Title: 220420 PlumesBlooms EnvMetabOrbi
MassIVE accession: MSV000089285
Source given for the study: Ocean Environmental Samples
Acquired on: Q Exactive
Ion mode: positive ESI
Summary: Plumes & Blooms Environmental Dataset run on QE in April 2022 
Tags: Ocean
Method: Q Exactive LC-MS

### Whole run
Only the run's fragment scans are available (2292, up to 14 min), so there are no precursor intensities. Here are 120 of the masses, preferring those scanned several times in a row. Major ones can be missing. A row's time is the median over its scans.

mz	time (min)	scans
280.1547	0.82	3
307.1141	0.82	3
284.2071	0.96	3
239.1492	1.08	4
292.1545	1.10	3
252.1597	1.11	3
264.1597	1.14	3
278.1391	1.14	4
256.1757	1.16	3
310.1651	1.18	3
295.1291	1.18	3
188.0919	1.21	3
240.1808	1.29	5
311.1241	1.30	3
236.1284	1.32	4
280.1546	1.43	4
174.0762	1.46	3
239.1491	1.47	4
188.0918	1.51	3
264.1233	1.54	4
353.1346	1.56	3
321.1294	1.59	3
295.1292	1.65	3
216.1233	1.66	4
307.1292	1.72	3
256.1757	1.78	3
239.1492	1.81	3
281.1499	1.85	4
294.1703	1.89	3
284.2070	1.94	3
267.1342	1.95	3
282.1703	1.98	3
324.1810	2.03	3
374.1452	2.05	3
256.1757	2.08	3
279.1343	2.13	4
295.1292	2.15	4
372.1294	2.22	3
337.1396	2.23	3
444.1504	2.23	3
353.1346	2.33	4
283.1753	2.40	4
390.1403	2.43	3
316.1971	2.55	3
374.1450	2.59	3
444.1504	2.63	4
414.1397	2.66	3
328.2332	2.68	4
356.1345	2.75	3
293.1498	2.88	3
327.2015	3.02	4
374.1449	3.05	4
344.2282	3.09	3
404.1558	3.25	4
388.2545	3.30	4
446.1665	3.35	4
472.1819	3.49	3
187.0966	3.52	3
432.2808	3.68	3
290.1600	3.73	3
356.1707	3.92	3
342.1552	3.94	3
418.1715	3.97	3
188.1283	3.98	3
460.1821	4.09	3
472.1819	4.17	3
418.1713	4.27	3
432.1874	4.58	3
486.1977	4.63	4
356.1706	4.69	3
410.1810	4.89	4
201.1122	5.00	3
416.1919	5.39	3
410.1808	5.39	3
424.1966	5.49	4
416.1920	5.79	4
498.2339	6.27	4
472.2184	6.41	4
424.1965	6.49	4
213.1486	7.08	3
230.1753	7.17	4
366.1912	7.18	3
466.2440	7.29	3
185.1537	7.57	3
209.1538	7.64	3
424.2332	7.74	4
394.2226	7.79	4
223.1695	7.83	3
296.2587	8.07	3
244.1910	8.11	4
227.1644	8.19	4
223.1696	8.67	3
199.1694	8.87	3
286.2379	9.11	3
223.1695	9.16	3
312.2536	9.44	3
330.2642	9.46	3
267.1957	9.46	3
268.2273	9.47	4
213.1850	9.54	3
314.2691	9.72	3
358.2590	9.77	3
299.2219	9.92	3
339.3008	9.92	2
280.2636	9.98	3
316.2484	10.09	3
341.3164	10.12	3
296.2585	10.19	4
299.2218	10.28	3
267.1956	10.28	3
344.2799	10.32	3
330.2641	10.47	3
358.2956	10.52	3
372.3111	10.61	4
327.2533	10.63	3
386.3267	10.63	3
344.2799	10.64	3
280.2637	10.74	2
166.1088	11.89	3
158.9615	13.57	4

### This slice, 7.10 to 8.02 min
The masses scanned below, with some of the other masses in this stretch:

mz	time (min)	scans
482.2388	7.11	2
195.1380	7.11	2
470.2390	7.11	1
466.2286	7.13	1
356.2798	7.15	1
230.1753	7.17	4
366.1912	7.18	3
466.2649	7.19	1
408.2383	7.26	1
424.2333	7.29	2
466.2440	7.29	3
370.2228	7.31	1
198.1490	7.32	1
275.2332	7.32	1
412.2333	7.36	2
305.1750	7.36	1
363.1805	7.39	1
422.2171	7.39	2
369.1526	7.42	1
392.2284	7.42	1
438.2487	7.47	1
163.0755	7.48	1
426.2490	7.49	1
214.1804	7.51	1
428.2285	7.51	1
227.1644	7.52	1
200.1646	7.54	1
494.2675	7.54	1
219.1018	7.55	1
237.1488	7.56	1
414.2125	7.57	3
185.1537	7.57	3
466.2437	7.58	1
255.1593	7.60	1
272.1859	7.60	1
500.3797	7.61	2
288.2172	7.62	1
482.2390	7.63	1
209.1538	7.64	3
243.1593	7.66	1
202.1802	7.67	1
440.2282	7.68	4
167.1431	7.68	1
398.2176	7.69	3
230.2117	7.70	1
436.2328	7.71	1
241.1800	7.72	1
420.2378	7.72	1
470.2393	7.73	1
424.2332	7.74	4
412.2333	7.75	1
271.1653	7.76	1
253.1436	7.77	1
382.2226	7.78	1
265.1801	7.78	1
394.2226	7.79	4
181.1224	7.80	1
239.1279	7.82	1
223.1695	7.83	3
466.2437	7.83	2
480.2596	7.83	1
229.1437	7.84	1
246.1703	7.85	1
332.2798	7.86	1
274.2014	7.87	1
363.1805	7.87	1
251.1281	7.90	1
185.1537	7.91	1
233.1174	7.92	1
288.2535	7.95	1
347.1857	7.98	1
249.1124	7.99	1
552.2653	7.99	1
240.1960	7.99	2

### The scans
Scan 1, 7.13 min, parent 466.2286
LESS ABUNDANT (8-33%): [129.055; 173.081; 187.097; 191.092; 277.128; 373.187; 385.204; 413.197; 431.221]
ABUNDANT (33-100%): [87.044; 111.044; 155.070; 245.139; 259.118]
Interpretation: Likely formula C20H32O11 ([M+NH4]+, ion C20H36NO11+).
Candidates for C20H32O11 [M+NH4]+, with the chance of each:
- 0.28 CC(O)CC(=O)OC(C)CC(=O)OC(C)CC(=O)OC(C)CC(=O)OC(C)CC(=O)O
- 0.72 none of these
Peak formulas, by exact mass:
- 87.044 C4H7O2+
- 111.044 C6H7O2+
- 129.055 C6H9O3+
- 155.070 C8H11O3+
- 173.081 C8H13O4+
- 187.097 C9H15O4+
- 191.092 C8H15O5+
- 245.139 C12H21O5+
- 259.118 C12H19O6+
- 277.128 C12H21O7+ loss of C8H15NO4
- 373.187 C18H29O8+ loss of C2H7NO3

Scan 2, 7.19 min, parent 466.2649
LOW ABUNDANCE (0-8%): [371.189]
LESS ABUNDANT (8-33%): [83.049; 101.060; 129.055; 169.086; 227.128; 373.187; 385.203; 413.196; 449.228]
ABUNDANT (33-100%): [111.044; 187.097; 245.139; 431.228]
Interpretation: Likely formula C21H36O10 ([M+NH4]+, ion C21H40NO10+).
Peak formulas, by exact mass:
- 83.049 C5H7O+
- 101.060 C5H9O2+
- 111.044 C6H7O2+
- 129.055 C6H9O3+
- 169.086 C9H13O3+
- 187.097 C9H15O4+
- 227.128 C12H19O4+
- 245.139 C12H21O5+
- 373.187 C18H29O8+
- 431.228 C21H35O9+ loss of H2O + NH3

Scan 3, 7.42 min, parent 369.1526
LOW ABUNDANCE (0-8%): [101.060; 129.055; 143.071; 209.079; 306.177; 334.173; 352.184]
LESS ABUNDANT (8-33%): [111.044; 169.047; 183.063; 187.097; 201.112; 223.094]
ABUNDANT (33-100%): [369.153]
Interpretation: Likely formula C16H26O8 ([M+Na]+, ion C16H26NaO8+).
Peak formulas, by exact mass:
- 101.060 C5H9O2+
- 111.044 C6H7O2+
- 129.055 C6H9O3+
- 143.071 C7H11O3+
- 169.047 C6H10NaO4+
- 183.063 C7H12NaO4+ loss of C9H14O4
- 187.097 C9H15O4+ loss of C7H11NaO4
- 201.112 C10H17O4+ loss of C6H9NaO4
- 209.079 C9H14NaO4+ loss of C7H12O4
- 223.094 C10H16NaO4+ loss of C6H10O4
- 369.153 precursor

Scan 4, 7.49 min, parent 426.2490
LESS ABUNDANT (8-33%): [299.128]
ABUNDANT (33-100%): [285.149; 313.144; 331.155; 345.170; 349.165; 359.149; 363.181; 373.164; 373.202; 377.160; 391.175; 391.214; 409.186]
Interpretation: Likely formula C22H32O7 ([M+NH4]+, ion C22H36NO7+).

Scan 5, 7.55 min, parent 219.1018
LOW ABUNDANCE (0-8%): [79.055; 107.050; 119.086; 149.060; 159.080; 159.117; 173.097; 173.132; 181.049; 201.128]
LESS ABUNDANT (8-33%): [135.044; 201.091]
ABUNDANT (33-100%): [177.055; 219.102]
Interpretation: Ion formula C13H15O3+; adduct and structure open.
Peak formulas, by exact mass:
- 79.055 C6H7+ loss of C7H8O3
- 107.050 C7H7O+ loss of C6H8O2
- 119.086 C9H11+ loss of C4H4O3
- 135.044 C8H7O2+ loss of C5H8O
- 149.060 C9H9O2+ loss of C4H6O
- 159.080 C11H11O+ loss of C2H4O2
- 173.097 C12H13O+ loss of CH2O2
- 177.055 C10H9O3+ loss of C3H6
- 201.091 C13H13O2+ loss of H2O
- 219.102 precursor

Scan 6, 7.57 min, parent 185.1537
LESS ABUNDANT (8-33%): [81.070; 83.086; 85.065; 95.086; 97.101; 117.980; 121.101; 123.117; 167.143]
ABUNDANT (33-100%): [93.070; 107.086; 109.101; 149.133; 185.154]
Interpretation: Likely formula C11H20O2 ([M+H]+, ion C11H21O2+).
Peak formulas, by exact mass:
- 81.070 C6H9+ loss of C5H12O2
- 83.086 C6H11+ loss of C5H10O2
- 85.065 C5H9O+ loss of C6H12O
- 93.070 C7H9+
- 95.086 C7H11+ loss of C4H10O2
- 97.101 C7H13+ loss of C4H8O2
- 107.086 C8H11+
- 109.101 C8H13+ loss of C3H8O2
- 121.101 C9H13+
- 123.117 C9H15+ loss of C2H6O2
- 149.133 C11H17+ loss of 2 H2O
- 167.143 C11H19O+ loss of H2O
- 185.154 precursor

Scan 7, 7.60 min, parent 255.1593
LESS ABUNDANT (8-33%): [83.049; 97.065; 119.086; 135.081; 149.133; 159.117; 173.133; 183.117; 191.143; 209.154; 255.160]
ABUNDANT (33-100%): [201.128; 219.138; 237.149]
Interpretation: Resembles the [M+H-H2O]+ spectrum of FA 18:2;O3 (m/z 311.2217); the precursor differs by -C4H8. That gives C14H23O4+. The link is tentative.
Peak formulas, by exact mass:
- 83.049 C5H7O+ loss of C9H16O3
- 97.065 C6H9O+ loss of C8H14O3
- 119.086 C9H11+ loss of C5H12O4
- 135.081 C9H11O+ loss of C5H12O3
- 149.133 C11H17+ loss of C3H6O4
- 159.117 C12H15+
- 173.133 C13H17+
- 183.117 C14H15+
- 201.128 C14H17O+ loss of 3 H2O
- 219.138 C14H19O2+ loss of 2 H2O
- 237.149 C14H21O3+ loss of H2O
- 255.160 precursor

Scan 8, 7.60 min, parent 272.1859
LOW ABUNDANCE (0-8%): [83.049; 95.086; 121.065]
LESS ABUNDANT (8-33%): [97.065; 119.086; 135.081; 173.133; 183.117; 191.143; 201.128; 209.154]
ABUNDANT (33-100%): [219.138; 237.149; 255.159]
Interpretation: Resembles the [M+NH4]+ spectrum of Isolactarorufin (CC1(C)CC2C(C1)C(C)(O)C13CC1(COC3=O)C2O, m/z 284.1856); the precursor differs by -C. Ion C14H26NO4+, neutral C14H22O4. The link is tentative.
Peak formulas, by exact mass:
- 83.049 C5H7O+ loss of C9H19NO3
- 95.086 C7H11+ loss of C7H15NO4
- 97.065 C6H9O+ loss of C8H17NO3
- 119.086 C9H11+
- 121.065 C8H9O+
- 135.081 C9H11O+
- 173.133 C13H17+
- 191.143 C13H19O+
- 201.128 C14H17O+
- 209.154 C13H21O2+ loss of CH5NO2
- 219.138 C14H19O2+ loss of 2 H2O + NH3
- 237.149 C14H21O3+ loss of H2O + NH3
- 255.159 C14H23O4+ loss of NH3

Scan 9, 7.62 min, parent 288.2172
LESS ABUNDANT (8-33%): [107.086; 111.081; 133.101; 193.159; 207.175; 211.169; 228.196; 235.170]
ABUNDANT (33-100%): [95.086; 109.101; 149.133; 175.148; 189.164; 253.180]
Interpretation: Ion formula C15H30NO4+; adduct and structure open.
Peak formulas, by exact mass:
- 95.086 C7H11+ loss of C8H19NO4
- 107.086 C8H11+
- 109.101 C8H13+ loss of C7H17NO4
- 111.081 C7H11O+ loss of C8H19NO3
- 133.101 C10H13+
- 149.133 C11H17+
- 175.148 C13H19+
- 189.164 C14H21+
- 193.159 C13H21O+
- 207.175 C14H23O+
- 211.169 C13H23O2+ loss of C2H7NO2
- 228.196 C13H26NO2+ loss of C2H4O2
- 235.170 C15H23O2+ loss of 2 H2O + NH3
- 253.180 C15H25O3+ loss of H2O + NH3

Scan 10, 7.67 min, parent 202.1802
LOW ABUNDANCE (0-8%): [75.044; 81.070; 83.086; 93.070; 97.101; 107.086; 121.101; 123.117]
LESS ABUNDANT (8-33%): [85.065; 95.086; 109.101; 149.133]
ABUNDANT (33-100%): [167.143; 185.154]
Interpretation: Ion formula C11H24NO2+; adduct and structure open.
Peak formulas, by exact mass:
- 81.070 C6H9+
- 85.065 C5H9O+ loss of C6H15NO
- 93.070 C7H9+
- 95.086 C7H11+
- 107.086 C8H11+
- 109.101 C8H13+
- 121.101 C9H13+
- 123.117 C9H15+
- 149.133 C11H17+ loss of 2 H2O + NH3
- 167.143 C11H19O+ loss of H2O + NH3
- 185.154 C11H21O2+ loss of NH3

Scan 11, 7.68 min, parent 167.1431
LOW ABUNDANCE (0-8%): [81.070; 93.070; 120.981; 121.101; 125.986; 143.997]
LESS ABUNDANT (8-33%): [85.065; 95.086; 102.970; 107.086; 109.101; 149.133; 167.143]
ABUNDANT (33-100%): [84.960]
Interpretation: Ion formula C11H19O+; adduct and structure open.

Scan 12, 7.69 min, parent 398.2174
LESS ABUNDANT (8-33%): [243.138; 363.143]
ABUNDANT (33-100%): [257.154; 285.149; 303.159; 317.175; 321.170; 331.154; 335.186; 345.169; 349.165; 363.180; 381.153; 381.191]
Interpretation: Likely formula C20H28O7 ([M+NH4]+, ion C20H32NO7+).
Peak formulas, by exact mass:
- 257.154 C17H21O2+
- 285.149 C18H21O3+
- 303.159 C18H23O4+
- 317.175 C19H25O4+
- 321.170 C18H25O5+ loss of C2H7NO2
- 331.154 C19H23O5+
- 335.186 C19H27O5+ loss of CH5NO2
- 345.169 C20H25O5+ loss of 2 H2O + NH3
- 349.165 C19H25O6+
- 363.180 C20H27O6+ loss of H2O + NH3
- 381.191 C20H29O7+ loss of NH3

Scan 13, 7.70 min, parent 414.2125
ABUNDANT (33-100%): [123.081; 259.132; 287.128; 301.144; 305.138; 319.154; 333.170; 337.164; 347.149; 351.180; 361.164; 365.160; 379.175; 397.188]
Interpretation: Likely formula C20H28O8 ([M+NH4]+, ion C20H32NO8+).
Peak formulas, by exact mass:
- 123.081 C8H11O+
- 287.128 C17H19O4+
- 301.144 C18H21O4+
- 305.138 C17H21O5+
- 319.154 C18H23O5+
- 333.170 C19H25O5+
- 337.164 C18H25O6+ loss of C2H7NO2
- 347.149 C19H23O6+
- 351.180 C19H27O6+ loss of CH5NO2
- 365.160 C19H25O7+
- 379.175 C20H27O7+ loss of H2O + NH3

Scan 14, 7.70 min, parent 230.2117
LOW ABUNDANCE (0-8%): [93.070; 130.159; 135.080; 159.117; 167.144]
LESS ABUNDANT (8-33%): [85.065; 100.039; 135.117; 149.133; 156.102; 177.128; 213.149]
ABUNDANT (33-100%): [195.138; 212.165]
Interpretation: Likely formula C13H24O2 ([M+NH4]+, ion C13H28NO2+). Some main peaks are unassigned, so the spectrum may be mixed.

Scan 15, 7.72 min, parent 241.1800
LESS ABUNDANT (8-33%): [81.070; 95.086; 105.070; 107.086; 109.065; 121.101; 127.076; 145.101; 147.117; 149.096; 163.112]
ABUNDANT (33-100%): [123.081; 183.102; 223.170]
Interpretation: Ion formula C14H25O3+; adduct and structure open.
Peak formulas, by exact mass:
- 81.070 C6H9+ loss of C8H16O3
- 95.086 C7H11+ loss of C7H14O3
- 105.070 C8H9+
- 107.086 C8H11+ loss of C6H14O3
- 109.065 C7H9O+ loss of C7H16O2
- 121.101 C9H13+ loss of C5H12O3
- 123.081 C8H11O+ loss of C6H14O2
- 127.076 C7H11O2+ loss of C7H14O
- 145.101 C11H13+
- 147.117 C11H15+
- 163.112 C11H15O+
- 183.102 C10H15O3+ loss of C4H10
- 223.170 C14H23O2+ loss of H2O

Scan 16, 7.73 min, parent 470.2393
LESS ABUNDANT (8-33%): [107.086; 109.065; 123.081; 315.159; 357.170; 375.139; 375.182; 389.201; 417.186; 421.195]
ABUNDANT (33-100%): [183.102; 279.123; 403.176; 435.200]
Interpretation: Likely formula C23H32O9 ([M+NH4]+, ion C23H36NO9+).
Peak formulas, by exact mass:
- 107.086 C8H11+
- 109.065 C7H9O+
- 123.081 C8H11O+
- 183.102 C10H15O3+
- 279.123 C15H19O5+ loss of C8H17NO4
- 357.170 C21H25O5+
- 403.176 C22H27O7+

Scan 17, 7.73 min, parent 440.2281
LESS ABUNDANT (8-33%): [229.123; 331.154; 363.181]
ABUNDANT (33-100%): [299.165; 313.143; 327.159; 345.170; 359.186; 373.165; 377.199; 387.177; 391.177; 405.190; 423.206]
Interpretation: Ion formula C22H34NO8+; adduct and structure open.
Peak formulas, by exact mass:
- 229.123 C15H17O2+
- 299.165 C19H23O3+
- 313.143 C19H21O4+
- 327.159 C20H23O4+
- 331.154 C19H23O5+
- 345.170 C20H25O5+
- 359.186 C21H27O5+
- 363.181 C20H27O6+ loss of C2H7NO2
- 373.165 C21H25O6+
- 405.190 C22H29O7+ loss of H2O + NH3

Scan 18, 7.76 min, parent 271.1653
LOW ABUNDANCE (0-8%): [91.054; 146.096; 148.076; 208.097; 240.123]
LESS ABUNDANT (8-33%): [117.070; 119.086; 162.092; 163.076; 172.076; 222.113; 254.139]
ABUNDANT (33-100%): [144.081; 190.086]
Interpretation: Tentative composition C13H23N2O4+.
Peak formulas, by exact mass:
- 117.070 C9H9+
- 119.086 C9H11+ loss of C4H12N2O4
- 144.081 C10H10N+
- 162.092 C10H12NO+
- 163.076 C10H11O2+
- 172.076 C11H10NO+
- 190.086 C11H12NO2+
- 208.097 C11H14NO3+
- 222.113 C12H16NO3+
- 240.123 C12H18NO4+ loss of CH5N
- 254.139 C13H20NO4+ loss of NH3

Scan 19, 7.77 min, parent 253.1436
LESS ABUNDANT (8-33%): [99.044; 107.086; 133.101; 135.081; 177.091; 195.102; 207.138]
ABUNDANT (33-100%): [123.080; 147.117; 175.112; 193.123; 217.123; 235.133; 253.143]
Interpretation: Level 3: related to the [M+H-H2O]+ ion of artemisinin, CC1CCC2C(C)C(=O)OC3OC4(C)CCC1C32OO4, with -C (-12.0000 Da). That gives C14H21O4+. The formula is firmer than the structure.
Peak formulas, by exact mass:
- 99.044 C5H7O2+ loss of C9H14O2
- 107.086 C8H11+ loss of C6H10O4
- 123.080 C8H11O+ loss of C6H10O3
- 133.101 C10H13+ loss of C4H8O4
- 135.081 C9H11O+ loss of C5H10O3
- 147.117 C11H15+ loss of C3H6O4
- 175.112 C12H15O+ loss of C2H6O3
- 177.091 C11H13O2+ loss of C3H8O2
- 193.123 C12H17O2+ loss of C2H4O2
- 195.102 C11H15O3+ loss of C3H6O
- 207.138 C13H19O2+ loss of CH2O2
- 217.123 C14H17O2+ loss of 2 H2O
- 235.133 C14H19O3+ loss of H2O
- 253.143 precursor

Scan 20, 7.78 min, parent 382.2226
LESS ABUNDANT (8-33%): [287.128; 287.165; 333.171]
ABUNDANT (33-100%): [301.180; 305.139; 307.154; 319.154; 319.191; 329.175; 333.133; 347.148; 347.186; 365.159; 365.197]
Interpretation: Likely formula C20H28O6 ([M+NH4]+, ion C20H32NO6+).
Peak formulas, by exact mass:
- 287.128 C17H19O4+
- 287.165 C18H23O3+
- 301.180 C19H25O3+
- 305.139 C17H21O5+
- 307.154 C17H23O5+ loss of C3H9NO
- 319.154 C18H23O5+
- 319.191 C19H27O4+ loss of CH5NO2
- 329.175 C20H25O4+ loss of 2 H2O + NH3
- 333.171 C19H25O5+
- 347.186 C20H27O5+ loss of H2O + NH3
- 365.197 C20H29O6+ loss of NH3

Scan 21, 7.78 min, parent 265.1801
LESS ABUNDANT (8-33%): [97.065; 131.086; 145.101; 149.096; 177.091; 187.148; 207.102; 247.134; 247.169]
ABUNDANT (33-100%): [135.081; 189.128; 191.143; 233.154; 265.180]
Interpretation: Likely formula C16H24O3 ([M+H]+, ion C16H25O3+).
Peak formulas, by exact mass:
- 97.065 C6H9O+ loss of C10H16O2
- 131.086 C10H11+ loss of C6H14O3
- 135.081 C9H11O+ loss of C7H14O2
- 145.101 C11H13+ loss of C5H12O3
- 149.096 C10H13O+ loss of C6H12O2
- 177.091 C11H13O2+ loss of C5H12O
- 187.148 C14H19+ loss of C2H6O3
- 189.128 C13H17O+ loss of C3H8O2
- 191.143 C13H19O+ loss of C3H6O2
- 207.102 C12H15O3+ loss of C4H10
- 233.154 C15H21O2+ loss of CH4O
- 247.169 C16H23O2+ loss of H2O
- 265.180 precursor

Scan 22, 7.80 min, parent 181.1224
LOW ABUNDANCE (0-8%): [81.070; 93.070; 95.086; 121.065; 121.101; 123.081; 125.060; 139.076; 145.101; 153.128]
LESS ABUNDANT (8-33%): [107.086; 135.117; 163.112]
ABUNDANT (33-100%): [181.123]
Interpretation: [M+H]+, C11H16O2, CC1(C)CCCC2(C)OC(=O)C=C12, Dihydroactinidiolide [level 2].
Peak formulas, by exact mass:
- 81.070 C6H9+ loss of C5H8O2
- 93.070 C7H9+ loss of C4H8O2
- 95.086 C7H11+ loss of C4H6O2
- 107.086 C8H11+ loss of C3H6O2
- 121.101 C9H13+ loss of C2H4O2
- 123.081 C8H11O+ loss of C3H6O
- 125.060 C7H9O2+ loss of C4H8
- 135.117 C10H15+ loss of CH2O2
- 139.076 C8H11O2+ loss of C3H6
- 145.101 C11H13+ loss of 2 H2O
- 153.128 C10H17O+ loss of CO
- 163.112 C11H15O+ loss of H2O
- 181.123 precursor

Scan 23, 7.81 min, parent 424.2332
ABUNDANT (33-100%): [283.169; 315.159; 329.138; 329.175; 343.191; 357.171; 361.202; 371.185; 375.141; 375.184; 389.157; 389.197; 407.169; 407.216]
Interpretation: Likely formula C22H30O7 ([M+NH4]+, ion C22H34NO7+).
Peak formulas, by exact mass:
- 283.169 C19H23O2+
- 315.159 C19H23O4+
- 329.138 C19H21O5+
- 329.175 C20H25O4+
- 343.191 C21H27O4+
- 357.171 C21H25O5+
- 361.202 C21H29O5+ loss of CH5NO2
- 371.185 C22H27O5+ loss of 2 H2O + NH3
- 389.197 C22H29O6+ loss of H2O + NH3

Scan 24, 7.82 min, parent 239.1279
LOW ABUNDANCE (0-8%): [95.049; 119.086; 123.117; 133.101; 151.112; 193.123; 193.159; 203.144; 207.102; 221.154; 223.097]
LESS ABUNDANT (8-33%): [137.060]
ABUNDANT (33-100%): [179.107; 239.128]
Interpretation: Likely formula C13H18O4 ([M+H]+, ion C13H19O4+).
Peak formulas, by exact mass:
- 95.049 C6H7O+ loss of C7H12O3
- 137.060 C8H9O2+ loss of C5H10O2
- 179.107 C11H15O2+ loss of C2H4O2
- 207.102 C12H15O3+ loss of CH4O
- 239.128 precursor

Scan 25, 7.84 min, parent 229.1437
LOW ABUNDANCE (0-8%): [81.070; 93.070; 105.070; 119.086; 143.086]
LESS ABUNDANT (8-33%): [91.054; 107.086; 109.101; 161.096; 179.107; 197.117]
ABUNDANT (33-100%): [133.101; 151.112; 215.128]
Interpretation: Likely formula C12H20O4 ([M+H]+, ion C12H21O4+).
Peak formulas, by exact mass:
- 81.070 C6H9+ loss of C6H12O4
- 91.054 C7H7+
- 105.070 C8H9+
- 107.086 C8H11+ loss of C4H10O4
- 109.101 C8H13+ loss of C4H8O4
- 119.086 C9H11+
- 133.101 C10H13+
- 143.086 C11H11+
- 151.112 C10H15O+ loss of C2H6O3
- 161.096 C11H13O+
- 179.107 C11H15O2+
- 197.117 C11H17O3+ loss of CH4O
- 215.128 C11H19O4+ loss of CH2

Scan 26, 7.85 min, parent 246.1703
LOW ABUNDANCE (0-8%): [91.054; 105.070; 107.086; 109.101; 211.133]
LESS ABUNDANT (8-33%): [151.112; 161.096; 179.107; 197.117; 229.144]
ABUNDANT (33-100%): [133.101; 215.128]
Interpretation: Elutes with scan 25, and the two masses fit one molecule, C12H20O4, as [M+H]+ there and [M+NH4]+ here. The ion is then C12H24NO4+.
Peak formulas, by exact mass:
- 91.054 C7H7+
- 109.101 C8H13+ loss of C4H11NO4
- 133.101 C10H13+
- 151.112 C10H15O+
- 161.096 C11H13O+
- 179.107 C11H15O2+
- 197.117 C11H17O3+
- 211.133 C12H19O3+ loss of H2O + NH3
- 215.128 C11H19O4+ loss of CH5N
- 229.144 C12H21O4+ loss of NH3

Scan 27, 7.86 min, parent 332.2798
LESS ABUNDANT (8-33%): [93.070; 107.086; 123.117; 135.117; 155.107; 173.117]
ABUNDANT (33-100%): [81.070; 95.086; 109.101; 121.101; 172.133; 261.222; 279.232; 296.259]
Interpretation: Ion formula C18H38NO4+; adduct and structure open.
Peak formulas, by exact mass:
- 81.070 C6H9+
- 93.070 C7H9+
- 95.086 C7H11+
- 107.086 C8H11+
- 109.101 C8H13+
- 121.101 C9H13+
- 123.117 C9H15+
- 135.117 C10H15+
- 155.107 C9H15O2+
- 172.133 C9H18NO2+ loss of C9H20O2
- 173.117 C9H17O3+ loss of C9H21NO
- 261.222 C18H29O+
- 279.232 C18H31O2+ loss of 2 H2O + NH3
- 296.259 C18H34NO2+ loss of 2 H2O

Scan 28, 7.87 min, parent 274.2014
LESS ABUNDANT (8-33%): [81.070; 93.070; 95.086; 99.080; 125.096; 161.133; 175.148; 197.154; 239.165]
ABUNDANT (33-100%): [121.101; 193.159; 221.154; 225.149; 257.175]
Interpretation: Ion formula C14H28NO4+; adduct and structure open.
Peak formulas, by exact mass:
- 81.070 C6H9+ loss of C8H19NO4
- 93.070 C7H9+
- 95.086 C7H11+ loss of C7H17NO4
- 99.080 C6H11O+ loss of C8H17NO3
- 121.101 C9H13+
- 125.096 C8H13O+ loss of C6H15NO3
- 161.133 C12H17+
- 175.148 C13H19+
- 193.159 C13H21O+
- 197.154 C12H21O2+ loss of C2H7NO2
- 221.154 C14H21O2+ loss of 2 H2O + NH3
- 225.149 C13H21O3+
- 239.165 C14H23O3+ loss of H2O + NH3
- 257.175 C14H25O4+ loss of NH3

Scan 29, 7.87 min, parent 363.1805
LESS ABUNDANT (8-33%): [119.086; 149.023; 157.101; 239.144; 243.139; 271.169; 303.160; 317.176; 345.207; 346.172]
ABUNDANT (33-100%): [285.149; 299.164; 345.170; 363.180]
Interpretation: Ion formula C20H27O6+; adduct and structure open.
Peak formulas, by exact mass:
- 119.086 C9H11+
- 149.023 C8H5O3+
- 157.101 C12H13+
- 239.144 C17H19O+ loss of C3H8O5
- 243.139 C16H19O2+ loss of C4H8O4
- 285.149 C18H21O3+ loss of C2H6O3
- 299.164 C19H23O3+ loss of CH2O2 + H2O
- 303.160 C18H23O4+ loss of C2H4O2
- 317.176 C19H25O4+ loss of CH2O2
- 345.170 C20H25O5+ loss of H2O
- 363.180 precursor

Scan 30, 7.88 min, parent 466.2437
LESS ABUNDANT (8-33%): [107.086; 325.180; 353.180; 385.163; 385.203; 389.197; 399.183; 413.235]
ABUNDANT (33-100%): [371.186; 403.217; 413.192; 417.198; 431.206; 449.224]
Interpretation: Likely formula C24H32O8 ([M+NH4]+, ion C24H36NO8+).
Peak formulas, by exact mass:
- 107.086 C8H11+
- 325.180 C21H25O3+
- 371.186 C22H27O5+
- 389.197 C22H29O6+ loss of C2H7NO2
- 431.206 C24H31O7+ loss of H2O + NH3

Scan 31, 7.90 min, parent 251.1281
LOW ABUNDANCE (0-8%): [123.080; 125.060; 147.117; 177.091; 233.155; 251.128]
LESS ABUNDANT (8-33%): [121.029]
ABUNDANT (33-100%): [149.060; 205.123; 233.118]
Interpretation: Likely formula C14H18O4 ([M+H]+, ion C14H19O4+). Likely class: Organooxygen compounds.
Candidates for C14H18O4 [M+H]+, with the chance of each:
- 0.22 5-(4-ethoxyphenyl)-3-methyl-5-oxopentanoic acid, CCOc1ccc(C(=O)CC(C)CC(=O)O)cc1
- 0.17 6-(4-ethoxyphenyl)-6-oxohexanoic acid, CCOc1ccc(C(=O)CCCCC(=O)O)cc1
- 0.61 none of these
Peak formulas, by exact mass:
- 121.029 C7H5O2+ loss of C7H14O2
- 149.060 C9H9O2+ loss of C5H10O2
- 205.123 C13H17O2+ loss of CH2O2
- 233.118 C14H17O3+ loss of H2O
- 251.128 precursor

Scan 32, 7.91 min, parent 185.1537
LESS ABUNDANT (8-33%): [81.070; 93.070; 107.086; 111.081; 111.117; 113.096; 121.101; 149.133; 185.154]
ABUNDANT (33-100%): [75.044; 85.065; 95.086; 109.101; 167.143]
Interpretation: Likely formula C11H20O2 ([M+H]+, ion C11H21O2+).
Peak formulas, by exact mass:
- 75.044 C3H7O2+ loss of C8H14
- 81.070 C6H9+ loss of C5H12O2
- 85.065 C5H9O+ loss of C6H12O
- 93.070 C7H9+
- 95.086 C7H11+ loss of C4H10O2
- 107.086 C8H11+
- 109.101 C8H13+ loss of C3H8O2
- 111.081 C7H11O+ loss of C4H10O
- 111.117 C8H15+ loss of C3H6O2
- 113.096 C7H13O+ loss of C4H8O
- 121.101 C9H13+
- 149.133 C11H17+ loss of 2 H2O
- 167.143 C11H19O+ loss of H2O
- 185.154 precursor

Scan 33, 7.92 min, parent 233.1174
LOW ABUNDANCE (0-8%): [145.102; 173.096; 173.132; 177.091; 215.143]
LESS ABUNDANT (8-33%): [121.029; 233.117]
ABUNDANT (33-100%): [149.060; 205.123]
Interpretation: Comes out with scan 31, and together they fit one molecule, C14H18O4, as [M+H]+ there and [M+H-H2O]+ here. That would make the ion C14H17O3+.
Peak formulas, by exact mass:
- 121.029 C7H5O2+ loss of C7H12O
- 149.060 C9H9O2+ loss of C5H8O
- 205.123 C13H17O2+ loss of CO
- 233.117 precursor

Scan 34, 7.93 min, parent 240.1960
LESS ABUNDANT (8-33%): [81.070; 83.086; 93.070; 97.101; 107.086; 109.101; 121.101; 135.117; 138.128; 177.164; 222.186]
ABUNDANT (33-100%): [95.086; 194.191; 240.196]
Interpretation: Ion formula C14H26NO2+; adduct and structure open.
Peak formulas, by exact mass:
- 81.070 C6H9+ loss of C8H17NO2
- 83.086 C6H11+ loss of C8H15NO2
- 93.070 C7H9+ loss of C7H17NO2
- 95.086 C7H11+ loss of C7H15NO2
- 97.101 C7H13+ loss of C7H13NO2
- 107.086 C8H11+ loss of C6H15NO2
- 109.101 C8H13+ loss of C6H13NO2
- 121.101 C9H13+ loss of C5H13NO2
- 135.117 C10H15+ loss of C4H11NO2
- 138.128 C9H16N+ loss of C5H10O2
- 177.164 C13H21+ loss of CH5NO2
- 194.191 C13H24N+ loss of CH2O2
- 222.186 C14H24NO+ loss of H2O
- 240.196 precursor

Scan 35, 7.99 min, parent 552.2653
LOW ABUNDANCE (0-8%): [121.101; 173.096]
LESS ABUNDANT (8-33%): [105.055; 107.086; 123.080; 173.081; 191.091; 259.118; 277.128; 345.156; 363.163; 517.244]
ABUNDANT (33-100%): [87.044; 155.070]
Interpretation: Likely formula C24H38O13 ([M+NH4]+, ion C24H42NO13+). Likely class: Carboxylic acids and derivatives.
Candidates for C24H38O13 [M+NH4]+, with the chance of each:
- 0.50 CC(O)CC(=O)OC(C)CC(=O)OC(C)CC(=O)OC(C)CC(=O)OC(C)CC(=O)OC(C)CC(=O)O
- 0.50 none of these
Peak formulas, by exact mass:
- 87.044 C4H7O2+
- 105.055 C4H9O3+
- 107.086 C8H11+
- 121.101 C9H13+
- 123.080 C8H11O+
- 155.070 C8H11O3+
- 173.081 C8H13O4+
- 173.096 C12H13O+
- 191.091 C8H15O5+
- 259.118 C12H19O6+
- 277.128 C12H21O7+

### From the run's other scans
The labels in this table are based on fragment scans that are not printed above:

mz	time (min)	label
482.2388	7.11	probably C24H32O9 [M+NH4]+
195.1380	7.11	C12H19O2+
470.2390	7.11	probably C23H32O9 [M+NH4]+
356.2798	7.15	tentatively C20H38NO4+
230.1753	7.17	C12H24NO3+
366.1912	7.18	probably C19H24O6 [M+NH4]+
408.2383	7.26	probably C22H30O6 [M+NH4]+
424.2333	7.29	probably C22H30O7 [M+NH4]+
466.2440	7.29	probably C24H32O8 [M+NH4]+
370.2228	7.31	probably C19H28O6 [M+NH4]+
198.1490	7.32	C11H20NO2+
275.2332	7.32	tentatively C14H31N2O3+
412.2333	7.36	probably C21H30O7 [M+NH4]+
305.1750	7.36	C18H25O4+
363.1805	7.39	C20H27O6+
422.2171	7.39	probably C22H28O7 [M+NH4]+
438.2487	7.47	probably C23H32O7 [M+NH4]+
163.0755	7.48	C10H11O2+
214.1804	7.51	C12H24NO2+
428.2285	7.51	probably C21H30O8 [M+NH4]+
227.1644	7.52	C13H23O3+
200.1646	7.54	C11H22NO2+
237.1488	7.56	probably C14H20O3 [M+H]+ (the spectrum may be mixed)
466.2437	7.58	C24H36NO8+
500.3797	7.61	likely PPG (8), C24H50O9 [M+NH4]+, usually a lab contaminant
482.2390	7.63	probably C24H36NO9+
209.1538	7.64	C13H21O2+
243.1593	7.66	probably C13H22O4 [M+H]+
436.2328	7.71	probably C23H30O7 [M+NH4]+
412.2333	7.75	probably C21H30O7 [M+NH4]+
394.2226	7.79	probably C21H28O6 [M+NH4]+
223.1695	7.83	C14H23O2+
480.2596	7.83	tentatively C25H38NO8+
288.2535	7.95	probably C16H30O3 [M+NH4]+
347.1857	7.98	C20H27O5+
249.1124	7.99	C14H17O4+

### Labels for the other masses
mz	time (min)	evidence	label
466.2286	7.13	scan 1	probably C20H32O11 [M+NH4]+
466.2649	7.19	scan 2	probably C21H36O10 [M+NH4]+
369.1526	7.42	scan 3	probably C16H26O8 [M+Na]+
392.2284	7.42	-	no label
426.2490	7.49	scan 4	probably C22H32O7 [M+NH4]+
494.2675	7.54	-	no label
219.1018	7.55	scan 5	C13H15O3+
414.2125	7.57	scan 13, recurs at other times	probably C20H28O8 [M+NH4]+ (perhaps background, or a peak's tail)
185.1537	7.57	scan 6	probably C11H20O2 [M+H]+
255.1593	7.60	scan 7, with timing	probably [M+H]+ of the molecule that gives 272.1859 (C14H22O4)
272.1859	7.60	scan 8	probably C14H22O4 [M+NH4]+
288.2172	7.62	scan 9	C15H30NO4+
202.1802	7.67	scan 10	C11H24NO2+
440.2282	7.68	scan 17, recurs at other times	C22H34NO8+ (perhaps background, or a peak's tail)
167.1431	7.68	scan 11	probably C11H19O+
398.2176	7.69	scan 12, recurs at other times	probably C20H28O7 [M+NH4]+ (perhaps background, or a peak's tail)
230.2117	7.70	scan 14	probably C13H24O2 [M+NH4]+ (the spectrum may be mixed)
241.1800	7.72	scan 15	C14H25O3+
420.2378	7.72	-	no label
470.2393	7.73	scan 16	probably C23H32O9 [M+NH4]+
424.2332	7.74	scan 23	probably C22H30O7 [M+NH4]+
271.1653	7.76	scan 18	tentatively C13H23N2O4+
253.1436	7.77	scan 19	C14H21O4+
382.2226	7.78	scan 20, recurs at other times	probably C20H28O6 [M+NH4]+ (perhaps background, or a peak's tail)
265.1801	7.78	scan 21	probably C16H24O3 [M+H]+
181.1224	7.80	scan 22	putatively Dihydroactinidiolide, C11H16O2 [M+H]+
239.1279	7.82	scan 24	probably C13H18O4 [M+H]+
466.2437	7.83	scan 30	probably C24H32O8 [M+NH4]+
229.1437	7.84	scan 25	probably C12H20O4 [M+H]+
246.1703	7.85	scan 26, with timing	probably [M+NH4]+ of the molecule that gives 229.1437 (C12H20O4)
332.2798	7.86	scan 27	C18H38NO4+
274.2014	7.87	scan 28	C14H28NO4+
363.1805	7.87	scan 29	C20H27O6+
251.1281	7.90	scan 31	probably C14H18O4 [M+H]+
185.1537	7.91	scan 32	probably C11H20O2 [M+H]+
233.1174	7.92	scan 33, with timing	probably [M+H-H2O]+ of the molecule that gives 251.1281 (C14H18O4)
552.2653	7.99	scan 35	probably C24H38O13 [M+NH4]+
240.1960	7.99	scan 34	C14H26NO2+

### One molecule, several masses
- At 7.60 min, 2 masses probably come from one molecule, C14H22O4: 272.1859 [M+NH4]+ and 255.1593 [M+H]+.
- At 7.84 min, 2 masses probably come from one molecule, C12H20O4: 229.1437 [M+H]+ and 246.1703 [M+NH4]+.
- At 7.90 min, 2 masses probably come from one molecule, C14H18O4: 251.1281 [M+H]+ and 233.1174 [M+H-H2O]+.